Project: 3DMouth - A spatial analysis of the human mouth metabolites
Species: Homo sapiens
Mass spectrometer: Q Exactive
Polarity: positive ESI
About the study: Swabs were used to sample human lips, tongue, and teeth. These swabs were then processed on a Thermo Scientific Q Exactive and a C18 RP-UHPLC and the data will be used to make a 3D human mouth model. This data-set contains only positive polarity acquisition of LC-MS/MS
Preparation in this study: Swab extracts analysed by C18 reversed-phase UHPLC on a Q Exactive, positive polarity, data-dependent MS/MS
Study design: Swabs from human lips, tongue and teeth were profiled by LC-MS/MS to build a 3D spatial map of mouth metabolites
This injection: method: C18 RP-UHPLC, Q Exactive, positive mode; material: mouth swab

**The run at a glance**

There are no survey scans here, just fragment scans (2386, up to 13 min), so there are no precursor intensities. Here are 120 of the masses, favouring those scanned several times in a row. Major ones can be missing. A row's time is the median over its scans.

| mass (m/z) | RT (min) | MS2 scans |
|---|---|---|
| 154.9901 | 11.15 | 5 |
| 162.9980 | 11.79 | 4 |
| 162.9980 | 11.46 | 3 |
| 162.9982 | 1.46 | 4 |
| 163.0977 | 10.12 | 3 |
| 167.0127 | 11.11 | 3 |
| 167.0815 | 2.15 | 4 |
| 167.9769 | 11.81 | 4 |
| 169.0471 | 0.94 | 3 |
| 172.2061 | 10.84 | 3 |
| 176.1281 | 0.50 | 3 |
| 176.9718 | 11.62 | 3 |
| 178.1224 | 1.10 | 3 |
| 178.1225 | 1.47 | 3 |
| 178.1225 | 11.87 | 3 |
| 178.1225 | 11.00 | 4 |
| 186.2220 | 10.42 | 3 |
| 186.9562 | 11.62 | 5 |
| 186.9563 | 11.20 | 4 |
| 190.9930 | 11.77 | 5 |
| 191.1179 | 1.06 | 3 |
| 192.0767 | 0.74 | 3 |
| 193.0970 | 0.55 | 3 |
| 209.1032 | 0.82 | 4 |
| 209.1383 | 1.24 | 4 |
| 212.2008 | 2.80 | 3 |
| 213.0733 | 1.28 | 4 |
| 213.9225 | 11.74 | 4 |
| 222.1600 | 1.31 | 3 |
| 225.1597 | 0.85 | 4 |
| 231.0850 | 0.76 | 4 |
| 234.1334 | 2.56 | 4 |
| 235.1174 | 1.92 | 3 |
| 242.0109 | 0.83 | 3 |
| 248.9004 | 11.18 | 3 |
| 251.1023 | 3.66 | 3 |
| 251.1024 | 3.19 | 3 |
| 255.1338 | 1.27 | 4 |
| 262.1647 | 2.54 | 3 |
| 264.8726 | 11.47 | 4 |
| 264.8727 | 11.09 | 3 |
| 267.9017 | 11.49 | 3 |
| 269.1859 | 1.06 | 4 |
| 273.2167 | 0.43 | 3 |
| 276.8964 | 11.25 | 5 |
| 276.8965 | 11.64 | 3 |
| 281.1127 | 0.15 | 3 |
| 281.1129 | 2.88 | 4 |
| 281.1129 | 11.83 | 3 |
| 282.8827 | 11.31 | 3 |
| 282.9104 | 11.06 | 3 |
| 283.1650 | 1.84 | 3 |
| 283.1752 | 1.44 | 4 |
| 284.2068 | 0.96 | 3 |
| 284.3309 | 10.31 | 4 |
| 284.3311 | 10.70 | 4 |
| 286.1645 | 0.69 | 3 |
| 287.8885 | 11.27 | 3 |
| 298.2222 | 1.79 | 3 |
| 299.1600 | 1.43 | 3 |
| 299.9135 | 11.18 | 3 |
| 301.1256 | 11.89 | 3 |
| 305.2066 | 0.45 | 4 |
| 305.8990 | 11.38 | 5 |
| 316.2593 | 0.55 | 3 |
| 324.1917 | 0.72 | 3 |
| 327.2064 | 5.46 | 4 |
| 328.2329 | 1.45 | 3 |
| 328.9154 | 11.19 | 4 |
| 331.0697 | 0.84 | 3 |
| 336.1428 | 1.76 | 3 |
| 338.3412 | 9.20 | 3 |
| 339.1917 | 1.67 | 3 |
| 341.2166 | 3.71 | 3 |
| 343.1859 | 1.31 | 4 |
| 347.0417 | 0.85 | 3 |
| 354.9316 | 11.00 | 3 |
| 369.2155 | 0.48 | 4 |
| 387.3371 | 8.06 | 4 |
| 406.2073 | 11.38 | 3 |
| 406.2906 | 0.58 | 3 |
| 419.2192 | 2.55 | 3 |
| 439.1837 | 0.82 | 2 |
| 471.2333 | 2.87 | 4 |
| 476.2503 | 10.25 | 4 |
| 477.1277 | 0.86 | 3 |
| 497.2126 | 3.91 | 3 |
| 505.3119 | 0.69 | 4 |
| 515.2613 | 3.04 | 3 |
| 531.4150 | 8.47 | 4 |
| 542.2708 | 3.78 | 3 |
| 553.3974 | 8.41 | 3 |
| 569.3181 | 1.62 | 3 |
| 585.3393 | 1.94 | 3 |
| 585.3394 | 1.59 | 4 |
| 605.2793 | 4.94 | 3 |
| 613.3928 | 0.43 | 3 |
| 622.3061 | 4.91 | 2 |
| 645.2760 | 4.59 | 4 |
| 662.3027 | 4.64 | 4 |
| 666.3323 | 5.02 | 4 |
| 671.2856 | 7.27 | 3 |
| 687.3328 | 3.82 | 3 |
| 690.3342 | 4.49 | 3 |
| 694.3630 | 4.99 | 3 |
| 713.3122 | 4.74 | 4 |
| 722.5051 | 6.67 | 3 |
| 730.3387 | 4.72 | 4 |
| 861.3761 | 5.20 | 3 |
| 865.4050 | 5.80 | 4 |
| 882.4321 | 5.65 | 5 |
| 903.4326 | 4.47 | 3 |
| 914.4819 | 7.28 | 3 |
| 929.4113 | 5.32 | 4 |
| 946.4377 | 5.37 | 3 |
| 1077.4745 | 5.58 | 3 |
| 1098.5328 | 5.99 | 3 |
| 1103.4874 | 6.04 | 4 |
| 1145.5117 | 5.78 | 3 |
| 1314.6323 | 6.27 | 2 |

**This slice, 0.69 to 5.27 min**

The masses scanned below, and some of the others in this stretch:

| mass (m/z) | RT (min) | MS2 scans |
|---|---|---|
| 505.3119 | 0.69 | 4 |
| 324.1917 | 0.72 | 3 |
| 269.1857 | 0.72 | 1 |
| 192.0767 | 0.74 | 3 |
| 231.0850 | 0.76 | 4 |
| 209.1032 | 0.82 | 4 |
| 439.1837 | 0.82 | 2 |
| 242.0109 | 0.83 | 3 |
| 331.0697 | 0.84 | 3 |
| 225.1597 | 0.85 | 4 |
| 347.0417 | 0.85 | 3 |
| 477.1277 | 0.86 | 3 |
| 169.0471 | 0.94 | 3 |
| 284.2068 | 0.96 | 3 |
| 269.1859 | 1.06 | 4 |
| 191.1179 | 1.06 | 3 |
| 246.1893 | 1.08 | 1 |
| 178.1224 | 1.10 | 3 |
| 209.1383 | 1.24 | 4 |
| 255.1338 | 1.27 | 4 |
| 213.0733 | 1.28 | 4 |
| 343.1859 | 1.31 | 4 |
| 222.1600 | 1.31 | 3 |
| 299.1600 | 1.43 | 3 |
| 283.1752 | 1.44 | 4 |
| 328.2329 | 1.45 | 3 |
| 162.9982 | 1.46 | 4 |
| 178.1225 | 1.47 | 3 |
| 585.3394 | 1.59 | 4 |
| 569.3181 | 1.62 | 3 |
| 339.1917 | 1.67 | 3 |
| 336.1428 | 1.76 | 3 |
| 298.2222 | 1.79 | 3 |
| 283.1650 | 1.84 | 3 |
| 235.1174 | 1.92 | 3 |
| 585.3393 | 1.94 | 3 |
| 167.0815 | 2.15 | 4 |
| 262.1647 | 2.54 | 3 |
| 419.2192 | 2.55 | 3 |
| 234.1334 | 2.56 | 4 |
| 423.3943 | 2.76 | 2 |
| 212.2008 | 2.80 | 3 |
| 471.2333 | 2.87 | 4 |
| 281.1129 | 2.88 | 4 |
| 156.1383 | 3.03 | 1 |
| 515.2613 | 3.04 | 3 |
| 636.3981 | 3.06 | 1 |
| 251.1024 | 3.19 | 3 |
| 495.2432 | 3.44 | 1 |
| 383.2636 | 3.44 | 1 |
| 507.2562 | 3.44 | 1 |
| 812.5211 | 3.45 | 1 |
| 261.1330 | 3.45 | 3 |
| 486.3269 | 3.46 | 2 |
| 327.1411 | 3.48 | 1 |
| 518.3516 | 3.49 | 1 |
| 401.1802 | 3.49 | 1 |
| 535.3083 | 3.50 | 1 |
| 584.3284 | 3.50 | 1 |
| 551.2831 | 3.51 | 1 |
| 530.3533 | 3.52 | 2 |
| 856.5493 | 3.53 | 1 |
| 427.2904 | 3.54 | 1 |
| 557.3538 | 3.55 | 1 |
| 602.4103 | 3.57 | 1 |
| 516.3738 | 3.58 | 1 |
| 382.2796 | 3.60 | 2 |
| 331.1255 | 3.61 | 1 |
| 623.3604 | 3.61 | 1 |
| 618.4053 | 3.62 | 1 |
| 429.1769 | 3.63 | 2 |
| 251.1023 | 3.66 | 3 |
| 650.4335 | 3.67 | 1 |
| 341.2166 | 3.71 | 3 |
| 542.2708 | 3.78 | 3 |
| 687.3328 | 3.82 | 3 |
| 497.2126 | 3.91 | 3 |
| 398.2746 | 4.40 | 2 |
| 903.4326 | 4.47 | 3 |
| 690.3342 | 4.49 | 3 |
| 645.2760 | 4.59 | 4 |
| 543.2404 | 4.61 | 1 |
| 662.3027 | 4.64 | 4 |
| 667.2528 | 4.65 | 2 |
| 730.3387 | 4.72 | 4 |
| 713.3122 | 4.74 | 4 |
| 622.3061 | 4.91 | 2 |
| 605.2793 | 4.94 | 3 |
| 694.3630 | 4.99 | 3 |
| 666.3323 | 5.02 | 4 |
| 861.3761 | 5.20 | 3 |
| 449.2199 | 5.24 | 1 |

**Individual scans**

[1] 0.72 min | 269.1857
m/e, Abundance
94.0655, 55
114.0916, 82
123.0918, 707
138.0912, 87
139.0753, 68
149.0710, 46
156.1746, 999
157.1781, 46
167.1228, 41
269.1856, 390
Tentative composition C14H25N2O3+.

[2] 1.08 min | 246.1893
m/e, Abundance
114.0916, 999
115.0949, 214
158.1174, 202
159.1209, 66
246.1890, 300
Ion C12H25N2O3+, likely [M+H]+ of C12H24N2O3; structure open. The selected precursor is its M+1 isotope peak.

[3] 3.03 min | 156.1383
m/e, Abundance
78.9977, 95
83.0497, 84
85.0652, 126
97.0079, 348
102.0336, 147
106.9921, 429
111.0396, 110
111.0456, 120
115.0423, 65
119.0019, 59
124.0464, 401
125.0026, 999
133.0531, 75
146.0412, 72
Tentative composition C9H18NO+. May be an in-source fragment. Some main peaks are unassigned, so the spectrum may be mixed.

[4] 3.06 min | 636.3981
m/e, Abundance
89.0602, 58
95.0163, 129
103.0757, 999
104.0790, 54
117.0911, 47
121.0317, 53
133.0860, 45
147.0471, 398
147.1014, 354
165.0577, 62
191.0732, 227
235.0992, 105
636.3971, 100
Tentative composition C28H62NO12S+.

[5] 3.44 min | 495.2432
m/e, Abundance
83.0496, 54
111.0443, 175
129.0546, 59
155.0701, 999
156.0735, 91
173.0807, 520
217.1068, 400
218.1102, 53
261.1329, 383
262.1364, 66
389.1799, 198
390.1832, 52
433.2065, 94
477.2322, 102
Losses from the precursor: H2O to 477.2322. Tentative composition C22H39O12+. Another ion of the same compound would help confirm this.

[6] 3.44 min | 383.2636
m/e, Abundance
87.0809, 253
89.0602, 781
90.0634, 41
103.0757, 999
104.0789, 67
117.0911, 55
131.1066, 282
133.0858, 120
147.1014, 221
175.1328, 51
Peaks explained: 103.0757 C5H11O2+, 89.0602 C4H9O2+. Tentatively CCCOCCOCCOCCOCCOCCOCCOCCOC (C18H38O8, [M+H]+). Class: Organooxygen compounds.
Possible structures for C18H38O8 [M+H]+ (probability):
0.52 CCCOCCOCCOCCOCCOCCOCCOCCOC
0.13 COCCOCCOCCOCCOCCOCCOCCOC(C)C
0.35 not listed

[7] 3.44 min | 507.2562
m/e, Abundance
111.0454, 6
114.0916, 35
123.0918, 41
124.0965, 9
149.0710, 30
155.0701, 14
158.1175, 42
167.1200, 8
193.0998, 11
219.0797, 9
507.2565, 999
The ion is C22H44KO10+. Another ion of the same compound would help confirm this.

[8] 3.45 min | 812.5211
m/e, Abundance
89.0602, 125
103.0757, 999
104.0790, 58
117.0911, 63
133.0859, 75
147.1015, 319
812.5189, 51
Fragments: 147.1015 C7H15O3+, 133.0859 C6H13O3+, 117.0911 C6H13O2+, 103.0757 C5H11O2+, 89.0602 C4H9O2+. Tentatively COCCOCCOCCOCCOCCOCCOCCOCCOCCOCCOCCOCCOCCOCCOCCOCCOCCOC (C36H74O18, [M+NH4]+). Class: Organooxygen compounds.
Possible structures for C36H74O18 [M+NH4]+ (probability):
0.58 COCCOCCOCCOCCOCCOCCOCCOCCOCCOCCOCCOCCOCCOCCOCCOCCOCCOC
0.05 COCCOCCOCCOCCOCCOCC(COCCOCCOCCOCCOCCOC)OCCOCCOCCOCCOCCOC
0.37 not listed

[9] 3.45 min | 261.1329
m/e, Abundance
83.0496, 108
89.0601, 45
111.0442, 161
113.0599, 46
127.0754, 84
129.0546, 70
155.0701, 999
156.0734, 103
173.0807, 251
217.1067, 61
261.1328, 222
Probably not a sample metabolite as such: magnesium adduct ion, MgC12H19N3O2+.

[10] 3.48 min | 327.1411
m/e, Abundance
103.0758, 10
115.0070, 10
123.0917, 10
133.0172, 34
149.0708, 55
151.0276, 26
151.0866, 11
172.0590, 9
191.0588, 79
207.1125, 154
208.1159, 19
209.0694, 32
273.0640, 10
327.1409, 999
Probably not a sample metabolite as such: calcium adduct ion, CaC14H27N2O2S+.

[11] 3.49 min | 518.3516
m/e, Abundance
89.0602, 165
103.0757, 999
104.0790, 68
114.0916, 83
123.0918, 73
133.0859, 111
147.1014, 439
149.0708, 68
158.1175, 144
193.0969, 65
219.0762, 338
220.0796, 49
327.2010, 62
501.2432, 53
Tentative composition C23H52NO11+.

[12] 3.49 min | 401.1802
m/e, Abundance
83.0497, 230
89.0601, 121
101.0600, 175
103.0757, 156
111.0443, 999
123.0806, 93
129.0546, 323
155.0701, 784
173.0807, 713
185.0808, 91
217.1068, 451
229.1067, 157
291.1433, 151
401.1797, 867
Probably not a sample metabolite as such: magnesium adduct ion, MgC13H33N2O8S+.

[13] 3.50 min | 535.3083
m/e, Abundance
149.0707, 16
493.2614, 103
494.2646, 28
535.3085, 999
Losses from the precursor: C3H6 to 493.2614. Tentatively C=CCOCCOCCOCCOCCOCCOCCOCCOCCOCCOCCOC (C24H48O11, [M+Na]+). A better scan would help confirm this.
Possible structures for C24H48O11 [M+Na]+ (probability):
0.52 C=CCOCCOCCOCCOCCOCCOCCOCCOCCOCCOCCOC
0.48 not listed

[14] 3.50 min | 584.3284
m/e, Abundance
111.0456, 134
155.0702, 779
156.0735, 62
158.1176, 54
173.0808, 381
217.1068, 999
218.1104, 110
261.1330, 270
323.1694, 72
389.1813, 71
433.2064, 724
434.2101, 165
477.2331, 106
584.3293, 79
Fragment formulas: 323.1694 C14H27O8+, 261.1330 C12H21O6+, 217.1068 C10H17O5+, 173.0808 C8H13O4+, 158.1176 C8H16NO2+, 111.0456 C6H7O2+. Ion C26H50NO13+, likely [M+NH4]+ of C26H46O13; structure open.
Possible structures for C26H46O13 [M+NH4]+ (probability):
0.12 CCOCCOCCOC(=O)CCCCC(=O)OCCOCCOC(=O)CCCCC(=O)OCCOCCO (in silico)
0.88 not listed

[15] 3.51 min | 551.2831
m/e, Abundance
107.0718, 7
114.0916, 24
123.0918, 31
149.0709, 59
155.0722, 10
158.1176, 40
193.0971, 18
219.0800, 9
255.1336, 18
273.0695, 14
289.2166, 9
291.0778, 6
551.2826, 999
Comes out with scan 13, and together they fit one molecule, C24H48O11, as [M+Na]+ there and [M+K]+ here. That would make the ion C24H48KO11+.

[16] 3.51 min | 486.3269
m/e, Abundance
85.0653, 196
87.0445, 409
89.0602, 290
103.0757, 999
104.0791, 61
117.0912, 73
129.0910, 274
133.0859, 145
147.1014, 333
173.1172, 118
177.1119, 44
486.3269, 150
Fragments: 147.1014 C7H15O3+, 129.0910 C7H13O2+, 103.0757 C5H11O2+, 89.0602 C4H9O2+, 87.0445 C4H7O2+, 85.0653 C5H9O+. Tentatively C=CCOCCOCCOCCOCCOCCOCCOCCOCCOCCOC (C22H44O10, [M+NH4]+). Class: Organooxygen compounds.
Possible structures for C22H44O10 [M+NH4]+ (probability):
0.61 C=CCOCCOCCOCCOCCOCCOCCOCCOCCOCCOC
0.39 not listed

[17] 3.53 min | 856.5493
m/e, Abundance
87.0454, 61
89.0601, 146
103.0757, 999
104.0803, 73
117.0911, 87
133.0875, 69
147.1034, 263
Assigned ions: 147.1034 C7H15O3+, 103.0757 C5H11O2+. Tentatively COCCOCCOCCOCCOCCOCCOCCOCCOCCOCCOCCOCCOCCOCCOCCOCCOCCOCCOC (C38H78O19, [M+NH4]+). Class: Organooxygen compounds.
Possible structures for C38H78O19 [M+NH4]+ (probability):
0.66 COCCOCCOCCOCCOCCOCCOCCOCCOCCOCCOCCOCCOCCOCCOCCOCCOCCOCCOC
0.34 not listed

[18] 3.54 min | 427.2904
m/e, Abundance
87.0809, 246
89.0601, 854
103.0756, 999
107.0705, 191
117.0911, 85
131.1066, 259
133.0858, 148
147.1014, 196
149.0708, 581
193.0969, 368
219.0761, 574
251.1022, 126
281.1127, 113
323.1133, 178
Tentative composition C20H43O9+.

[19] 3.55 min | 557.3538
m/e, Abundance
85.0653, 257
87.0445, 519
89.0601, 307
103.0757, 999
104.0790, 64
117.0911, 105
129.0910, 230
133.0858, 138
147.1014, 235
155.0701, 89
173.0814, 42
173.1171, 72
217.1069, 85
Tentatively C=CCOCCOCCOCCOCCOCCOCCOCCOCCOCCOCCOCCOC (C26H52O12, [M+H]+). Class: Organooxygen compounds.
Possible structures for C26H52O12 [M+H]+ (probability):
0.61 C=CCOCCOCCOCCOCCOCCOCCOCCOCCOCCOCCOCCOC
0.06 COCCOCCOCCOCCOCCOCCOCCOCCOCCOCCOC1CCCCO1
0.03 C=COCCCOCCOCCOCCOCCOCCOCCOCCOCCOCCOCCOC
0.30 not listed

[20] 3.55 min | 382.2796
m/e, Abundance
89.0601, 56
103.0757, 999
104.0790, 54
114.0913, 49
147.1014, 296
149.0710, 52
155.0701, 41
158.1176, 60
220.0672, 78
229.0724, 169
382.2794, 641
Tentative composition C18H40NO7+. A better scan would help confirm this.

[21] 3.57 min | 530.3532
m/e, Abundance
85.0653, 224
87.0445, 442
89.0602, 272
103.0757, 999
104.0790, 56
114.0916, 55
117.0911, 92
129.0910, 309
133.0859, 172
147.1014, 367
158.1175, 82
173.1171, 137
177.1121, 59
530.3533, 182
Elutes with scan 13, and the two masses fit one molecule, C24H48O11, as [M+Na]+ there and [M+NH4]+ here. Fragment formulas: 147.1014 C7H15O3+, 129.0910 C7H13O2+, 103.0757 C5H11O2+, 87.0445 C4H7O2+. Tentatively C=CCOCCOCCOCCOCCOCCOCCOCCOCCOCCOCCOC (C24H48O11, [M+NH4]+).
Possible structures for C24H48O11 [M+NH4]+ (probability):
0.52 C=CCOCCOCCOCCOCCOCCOCCOCCOCCOCCOCCOC
0.03 C=COCCCOCCOCCOCCOCCOCCOCCOCCOCCOCCOC
0.45 not listed

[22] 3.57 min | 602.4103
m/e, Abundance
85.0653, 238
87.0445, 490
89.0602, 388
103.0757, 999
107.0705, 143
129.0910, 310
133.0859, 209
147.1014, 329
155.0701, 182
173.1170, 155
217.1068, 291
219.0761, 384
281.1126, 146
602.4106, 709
Tentative composition C28H60NO12+.

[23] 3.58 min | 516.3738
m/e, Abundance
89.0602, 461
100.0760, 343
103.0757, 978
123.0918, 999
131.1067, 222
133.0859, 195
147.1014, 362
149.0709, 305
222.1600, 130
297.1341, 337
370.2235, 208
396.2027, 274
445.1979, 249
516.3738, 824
The ion is C24H54NO10+. Class: Organooxygen compounds.

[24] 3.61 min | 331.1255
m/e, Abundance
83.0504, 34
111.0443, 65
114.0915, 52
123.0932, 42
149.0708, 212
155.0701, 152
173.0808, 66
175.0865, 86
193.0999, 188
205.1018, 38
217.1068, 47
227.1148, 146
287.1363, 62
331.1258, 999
Losses from the precursor: CO2 to 287.1363. Ion C15H20N2NaO5+, likely [M+Na]+ of C15H20N2O5; structure open. Another ion of the same compound would help confirm this.

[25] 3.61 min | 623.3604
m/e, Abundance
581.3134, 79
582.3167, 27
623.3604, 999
Losses from the precursor: C3H6 to 581.3134. Tentatively C=CCOCCOCCOCCOCCOCCOCCOCCOCCOCCOCCOCCOCCOC (C28H56O13, [M+Na]+). Class: Organooxygen compounds. Another ion of the same compound would help confirm this.

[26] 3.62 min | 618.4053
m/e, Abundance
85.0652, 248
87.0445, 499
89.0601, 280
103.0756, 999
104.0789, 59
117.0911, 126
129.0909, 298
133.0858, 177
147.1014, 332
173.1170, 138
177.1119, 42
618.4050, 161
Comes out with scan 25, and the two masses fit one molecule, C28H56O13, as [M+Na]+ there and [M+NH4]+ here. Tentatively C=CCOCCOCCOCCOCCOCCOCCOCCOCCOCCOCCOCCOCCOC (C28H56O13, [M+NH4]+). Class: Organooxygen compounds.
Possible structures for C28H56O13 [M+NH4]+ (probability):
0.58 C=CCOCCOCCOCCOCCOCCOCCOCCOCCOCCOCCOCCOCCOC
0.05 COCCOCCOCCOCCOCCOCCOCCOCCOCCOCCOCCOC1CCCCO1
0.03 C=COCCCOCCOCCOCCOCCOCCOCCOCCOCCOCCOCCOCCOC
0.34 not listed

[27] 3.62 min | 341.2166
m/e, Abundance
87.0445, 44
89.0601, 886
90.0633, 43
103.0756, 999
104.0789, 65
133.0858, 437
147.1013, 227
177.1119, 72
Tentatively COCCOCCOCCOCCOCCOCCOCCO or a related isomer (C15H32O8, [M+H]+). Class: Organooxygen compounds.
Possible structures for C15H32O8 [M+H]+ (probability):
0.50 COCCOCCOCCOCCOCCOCCOCCO
0.50 not listed

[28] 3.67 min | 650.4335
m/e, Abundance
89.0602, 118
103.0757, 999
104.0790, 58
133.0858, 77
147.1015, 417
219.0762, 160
Ion C29H64NO14+, likely [M+NH4]+ of C29H60O14; structure open. Class: Organooxygen compounds.
Possible structures for C29H60O14 [M+NH4]+ (probability):
0.23 CCOCCOCCOCCOCCOCCOCCOCCOCCOCCOCCOCCOCCOCCOC
0.77 not listed

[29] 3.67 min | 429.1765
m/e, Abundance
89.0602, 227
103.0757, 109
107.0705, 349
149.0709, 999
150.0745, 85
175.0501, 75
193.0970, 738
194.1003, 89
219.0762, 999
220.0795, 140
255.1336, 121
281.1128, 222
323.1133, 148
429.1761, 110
Assigned ions: 219.0762 C11H11N2O3+, 149.0709 C8H9N2O+. Tentative composition C21H25N4O6+.
Possible structures for C21H24N4O6 [M+H]+ (probability):
0.14 Cc1ccc(NC(=O)Nc2ccc(C)c(NC(=O)OCCOCCO)c2)cc1N=C=O (in silico)
0.86 not listed

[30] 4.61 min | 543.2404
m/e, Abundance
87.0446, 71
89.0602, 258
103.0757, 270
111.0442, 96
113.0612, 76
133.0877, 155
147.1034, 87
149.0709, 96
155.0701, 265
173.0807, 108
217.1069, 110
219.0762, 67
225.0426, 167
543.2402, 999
Ion C24H40NaO12+, likely [M+Na]+ of C24H40O12; structure open. Class: Carboxylic acids and derivatives. Another ion of the same compound would help confirm this.

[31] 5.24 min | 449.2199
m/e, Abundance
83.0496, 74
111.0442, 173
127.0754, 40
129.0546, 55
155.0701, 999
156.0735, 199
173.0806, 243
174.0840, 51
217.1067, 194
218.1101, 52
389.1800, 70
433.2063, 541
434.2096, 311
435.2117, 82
Tentative composition C28H30N2NaO2+. Another ion of the same compound would help confirm this.

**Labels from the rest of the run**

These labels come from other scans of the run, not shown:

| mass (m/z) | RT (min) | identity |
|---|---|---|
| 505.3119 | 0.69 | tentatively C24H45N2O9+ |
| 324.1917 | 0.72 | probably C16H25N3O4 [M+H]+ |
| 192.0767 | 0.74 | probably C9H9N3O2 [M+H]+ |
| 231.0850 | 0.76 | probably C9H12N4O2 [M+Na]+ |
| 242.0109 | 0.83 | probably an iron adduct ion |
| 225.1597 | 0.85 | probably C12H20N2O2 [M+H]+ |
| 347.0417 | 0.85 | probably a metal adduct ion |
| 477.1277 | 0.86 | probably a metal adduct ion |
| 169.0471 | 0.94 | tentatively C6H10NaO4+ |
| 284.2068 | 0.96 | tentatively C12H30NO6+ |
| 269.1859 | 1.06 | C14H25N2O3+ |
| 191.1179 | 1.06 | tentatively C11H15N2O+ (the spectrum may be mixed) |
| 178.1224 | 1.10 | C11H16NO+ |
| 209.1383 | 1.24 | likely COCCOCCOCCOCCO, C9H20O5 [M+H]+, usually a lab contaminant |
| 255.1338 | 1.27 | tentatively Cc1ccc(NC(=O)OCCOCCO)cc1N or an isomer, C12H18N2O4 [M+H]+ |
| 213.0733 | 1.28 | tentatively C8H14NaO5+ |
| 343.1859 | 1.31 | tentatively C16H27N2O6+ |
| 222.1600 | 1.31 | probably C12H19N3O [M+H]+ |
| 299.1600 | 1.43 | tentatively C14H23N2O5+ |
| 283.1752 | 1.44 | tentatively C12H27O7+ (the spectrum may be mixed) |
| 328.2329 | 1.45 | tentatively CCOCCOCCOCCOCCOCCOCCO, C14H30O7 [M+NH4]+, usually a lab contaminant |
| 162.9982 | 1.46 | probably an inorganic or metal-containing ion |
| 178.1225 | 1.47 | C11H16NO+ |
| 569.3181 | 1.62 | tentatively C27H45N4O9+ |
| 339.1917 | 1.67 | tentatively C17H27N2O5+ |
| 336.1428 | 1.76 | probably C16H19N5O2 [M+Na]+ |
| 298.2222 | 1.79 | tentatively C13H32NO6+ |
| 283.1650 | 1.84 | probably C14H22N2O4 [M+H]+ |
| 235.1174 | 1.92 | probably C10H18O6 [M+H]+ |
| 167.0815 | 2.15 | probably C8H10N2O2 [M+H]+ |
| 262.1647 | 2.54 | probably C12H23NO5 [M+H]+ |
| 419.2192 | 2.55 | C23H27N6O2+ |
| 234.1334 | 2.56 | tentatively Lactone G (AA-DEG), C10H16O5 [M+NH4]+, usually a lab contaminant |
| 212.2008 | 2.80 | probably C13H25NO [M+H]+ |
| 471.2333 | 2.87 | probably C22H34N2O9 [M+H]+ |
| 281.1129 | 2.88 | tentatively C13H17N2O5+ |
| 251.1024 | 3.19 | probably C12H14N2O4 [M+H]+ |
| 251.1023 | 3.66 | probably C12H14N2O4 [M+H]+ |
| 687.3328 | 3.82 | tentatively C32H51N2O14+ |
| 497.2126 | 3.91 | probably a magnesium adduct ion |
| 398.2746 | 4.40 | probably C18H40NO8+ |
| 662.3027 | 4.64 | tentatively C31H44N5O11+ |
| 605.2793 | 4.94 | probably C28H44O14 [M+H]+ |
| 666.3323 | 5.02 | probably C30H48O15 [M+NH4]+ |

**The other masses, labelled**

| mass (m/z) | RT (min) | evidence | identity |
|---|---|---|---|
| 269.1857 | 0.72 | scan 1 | tentatively C14H25N2O3+ |
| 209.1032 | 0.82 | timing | probably [M+NH4]+ of the molecule that gives 192.0767 (C9H9N3O2) |
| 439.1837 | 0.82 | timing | probably [2M+Na]+ of the molecule that gives 231.0850 (C9H12N4O2) |
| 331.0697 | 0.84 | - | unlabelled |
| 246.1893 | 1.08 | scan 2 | perhaps an isotope peak of C12H25N2O3+ |
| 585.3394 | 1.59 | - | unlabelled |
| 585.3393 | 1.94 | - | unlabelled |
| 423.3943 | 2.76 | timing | probably [2M+H]+ of the molecule that gives 212.2008 (C13H25NO) |
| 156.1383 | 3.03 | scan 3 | tentatively C9H18NO+ (the spectrum may be mixed) |
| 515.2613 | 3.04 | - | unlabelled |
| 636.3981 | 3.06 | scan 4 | tentatively C28H62NO12S+, in a PEG-type series, so probably a contaminant |
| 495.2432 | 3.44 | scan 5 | tentatively C22H39O12+ |
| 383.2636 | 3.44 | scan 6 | tentatively CCCOCCOCCOCCOCCOCCOCCOCCOC, C18H38O8 [M+H]+, usually a lab contaminant |
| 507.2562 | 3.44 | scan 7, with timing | probably [M+K]+ of the molecule that gives 486.3269 (tentatively C=CCOCCOCCOCCOCCOCCOCCOCCOCCOCCOC), usually a lab contaminant |
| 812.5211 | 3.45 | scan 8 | tentatively COCCOCCOCCOCCOCCOCCOCCOCCOCCOCCOCCOCCOCCOCCOCCOCCOCCOC, C36H74O18 [M+NH4]+, usually a lab contaminant |
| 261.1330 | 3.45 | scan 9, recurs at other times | probably a magnesium adduct ion (perhaps background, or a peak's tail) |
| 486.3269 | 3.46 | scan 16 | tentatively C=CCOCCOCCOCCOCCOCCOCCOCCOCCOCCOC, C22H44O10 [M+NH4]+, usually a lab contaminant |
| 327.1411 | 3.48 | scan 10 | probably a calcium adduct ion |
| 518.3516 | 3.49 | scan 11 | tentatively C23H52NO11+ |
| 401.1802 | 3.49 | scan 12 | probably a magnesium adduct ion |
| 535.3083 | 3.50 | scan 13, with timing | probably [M+Na]+ of the molecule that gives 530.3533 (tentatively C=CCOCCOCCOCCOCCOCCOCCOCCOCCOCCOCCOC), usually a lab contaminant |
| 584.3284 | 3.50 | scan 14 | probably C26H46O13 [M+NH4]+ |
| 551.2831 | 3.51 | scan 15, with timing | probably [M+K]+ of the molecule that gives 530.3533 (tentatively C=CCOCCOCCOCCOCCOCCOCCOCCOCCOCCOCCOC), usually a lab contaminant |
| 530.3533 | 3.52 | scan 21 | tentatively C=CCOCCOCCOCCOCCOCCOCCOCCOCCOCCOCCOC, C24H48O11 [M+NH4]+, usually a lab contaminant |
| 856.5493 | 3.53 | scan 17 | tentatively COCCOCCOCCOCCOCCOCCOCCOCCOCCOCCOCCOCCOCCOCCOCCOCCOCCOCCOC, C38H78O19 [M+NH4]+, usually a lab contaminant |
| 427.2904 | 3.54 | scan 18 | tentatively C20H43O9+ |
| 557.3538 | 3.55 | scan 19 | tentatively C=CCOCCOCCOCCOCCOCCOCCOCCOCCOCCOCCOCCOC, C26H52O12 [M+H]+, usually a lab contaminant |
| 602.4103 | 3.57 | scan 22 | tentatively C28H60NO12+, in a PEG-type series, so probably a contaminant |
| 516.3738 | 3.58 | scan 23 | C24H54NO10+ |
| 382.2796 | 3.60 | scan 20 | tentatively C18H40NO7+, in a PEG-type series, so probably a contaminant |
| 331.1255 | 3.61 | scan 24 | probably C15H20N2O5 [M+Na]+ |
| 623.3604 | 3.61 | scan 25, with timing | probably [M+Na]+ of the molecule that gives 618.4053 (tentatively C=CCOCCOCCOCCOCCOCCOCCOCCOCCOCCOCCOCCOCCOC), usually a lab contaminant |
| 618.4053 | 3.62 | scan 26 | tentatively C=CCOCCOCCOCCOCCOCCOCCOCCOCCOCCOCCOCCOCCOC, C28H56O13 [M+NH4]+, usually a lab contaminant |
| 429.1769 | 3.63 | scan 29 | tentatively C21H25N4O6+ |
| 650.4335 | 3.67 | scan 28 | probably C29H60O14 [M+NH4]+ |
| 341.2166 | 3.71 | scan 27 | tentatively COCCOCCOCCOCCOCCOCCOCCO or an isomer, C15H32O8 [M+H]+, usually a lab contaminant |
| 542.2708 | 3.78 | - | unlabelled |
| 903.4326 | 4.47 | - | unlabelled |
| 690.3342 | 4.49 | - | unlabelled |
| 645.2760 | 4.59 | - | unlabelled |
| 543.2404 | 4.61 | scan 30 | probably C24H40O12 [M+Na]+ |
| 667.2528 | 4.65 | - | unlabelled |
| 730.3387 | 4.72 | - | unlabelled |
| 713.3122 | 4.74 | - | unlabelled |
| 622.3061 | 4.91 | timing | probably [M+NH4]+ of the molecule that gives 605.2793 (C28H44O14) |
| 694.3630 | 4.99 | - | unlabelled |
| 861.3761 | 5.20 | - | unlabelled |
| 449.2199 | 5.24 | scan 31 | tentatively C28H30N2NaO2+ |

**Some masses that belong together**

- At 0.74 min, 2 masses probably come from one molecule, C9H9N3O2: 192.0767 [M+H]+ and 209.1032 [M+NH4]+.
- At 0.76 min, 2 masses probably come from one molecule, C9H12N4O2: 231.0850 [M+Na]+ and 439.1837 [2M+Na]+.
- At 2.80 min, 2 masses probably come from one molecule, C13H25NO: 212.2008 [M+H]+ and 423.3943 [2M+H]+.
- At 3.46 min, 2 masses probably come from one molecule, tentatively C=CCOCCOCCOCCOCCOCCOCCOCCOCCOCCOC (C22H44O10), usually a lab contaminant: 486.3269 [M+NH4]+ and 507.2562 [M+K]+.
- At 3.52 min, 3 masses probably come from one molecule, tentatively C=CCOCCOCCOCCOCCOCCOCCOCCOCCOCCOCCOC (C24H48O11), usually a lab contaminant: 530.3533 [M+NH4]+, 535.3083 [M+Na]+ and 551.2831 [M+K]+.
- At 3.62 min, 2 masses probably come from one molecule, tentatively C=CCOCCOCCOCCOCCOCCOCCOCCOCCOCCOCCOCCOCCOC (C28H56O13), usually a lab contaminant: 618.4053 [M+NH4]+ and 623.3604 [M+Na]+.
- At 4.94 min, 2 masses probably come from one molecule, C28H44O14: 605.2793 [M+H]+ and 622.3061 [M+NH4]+.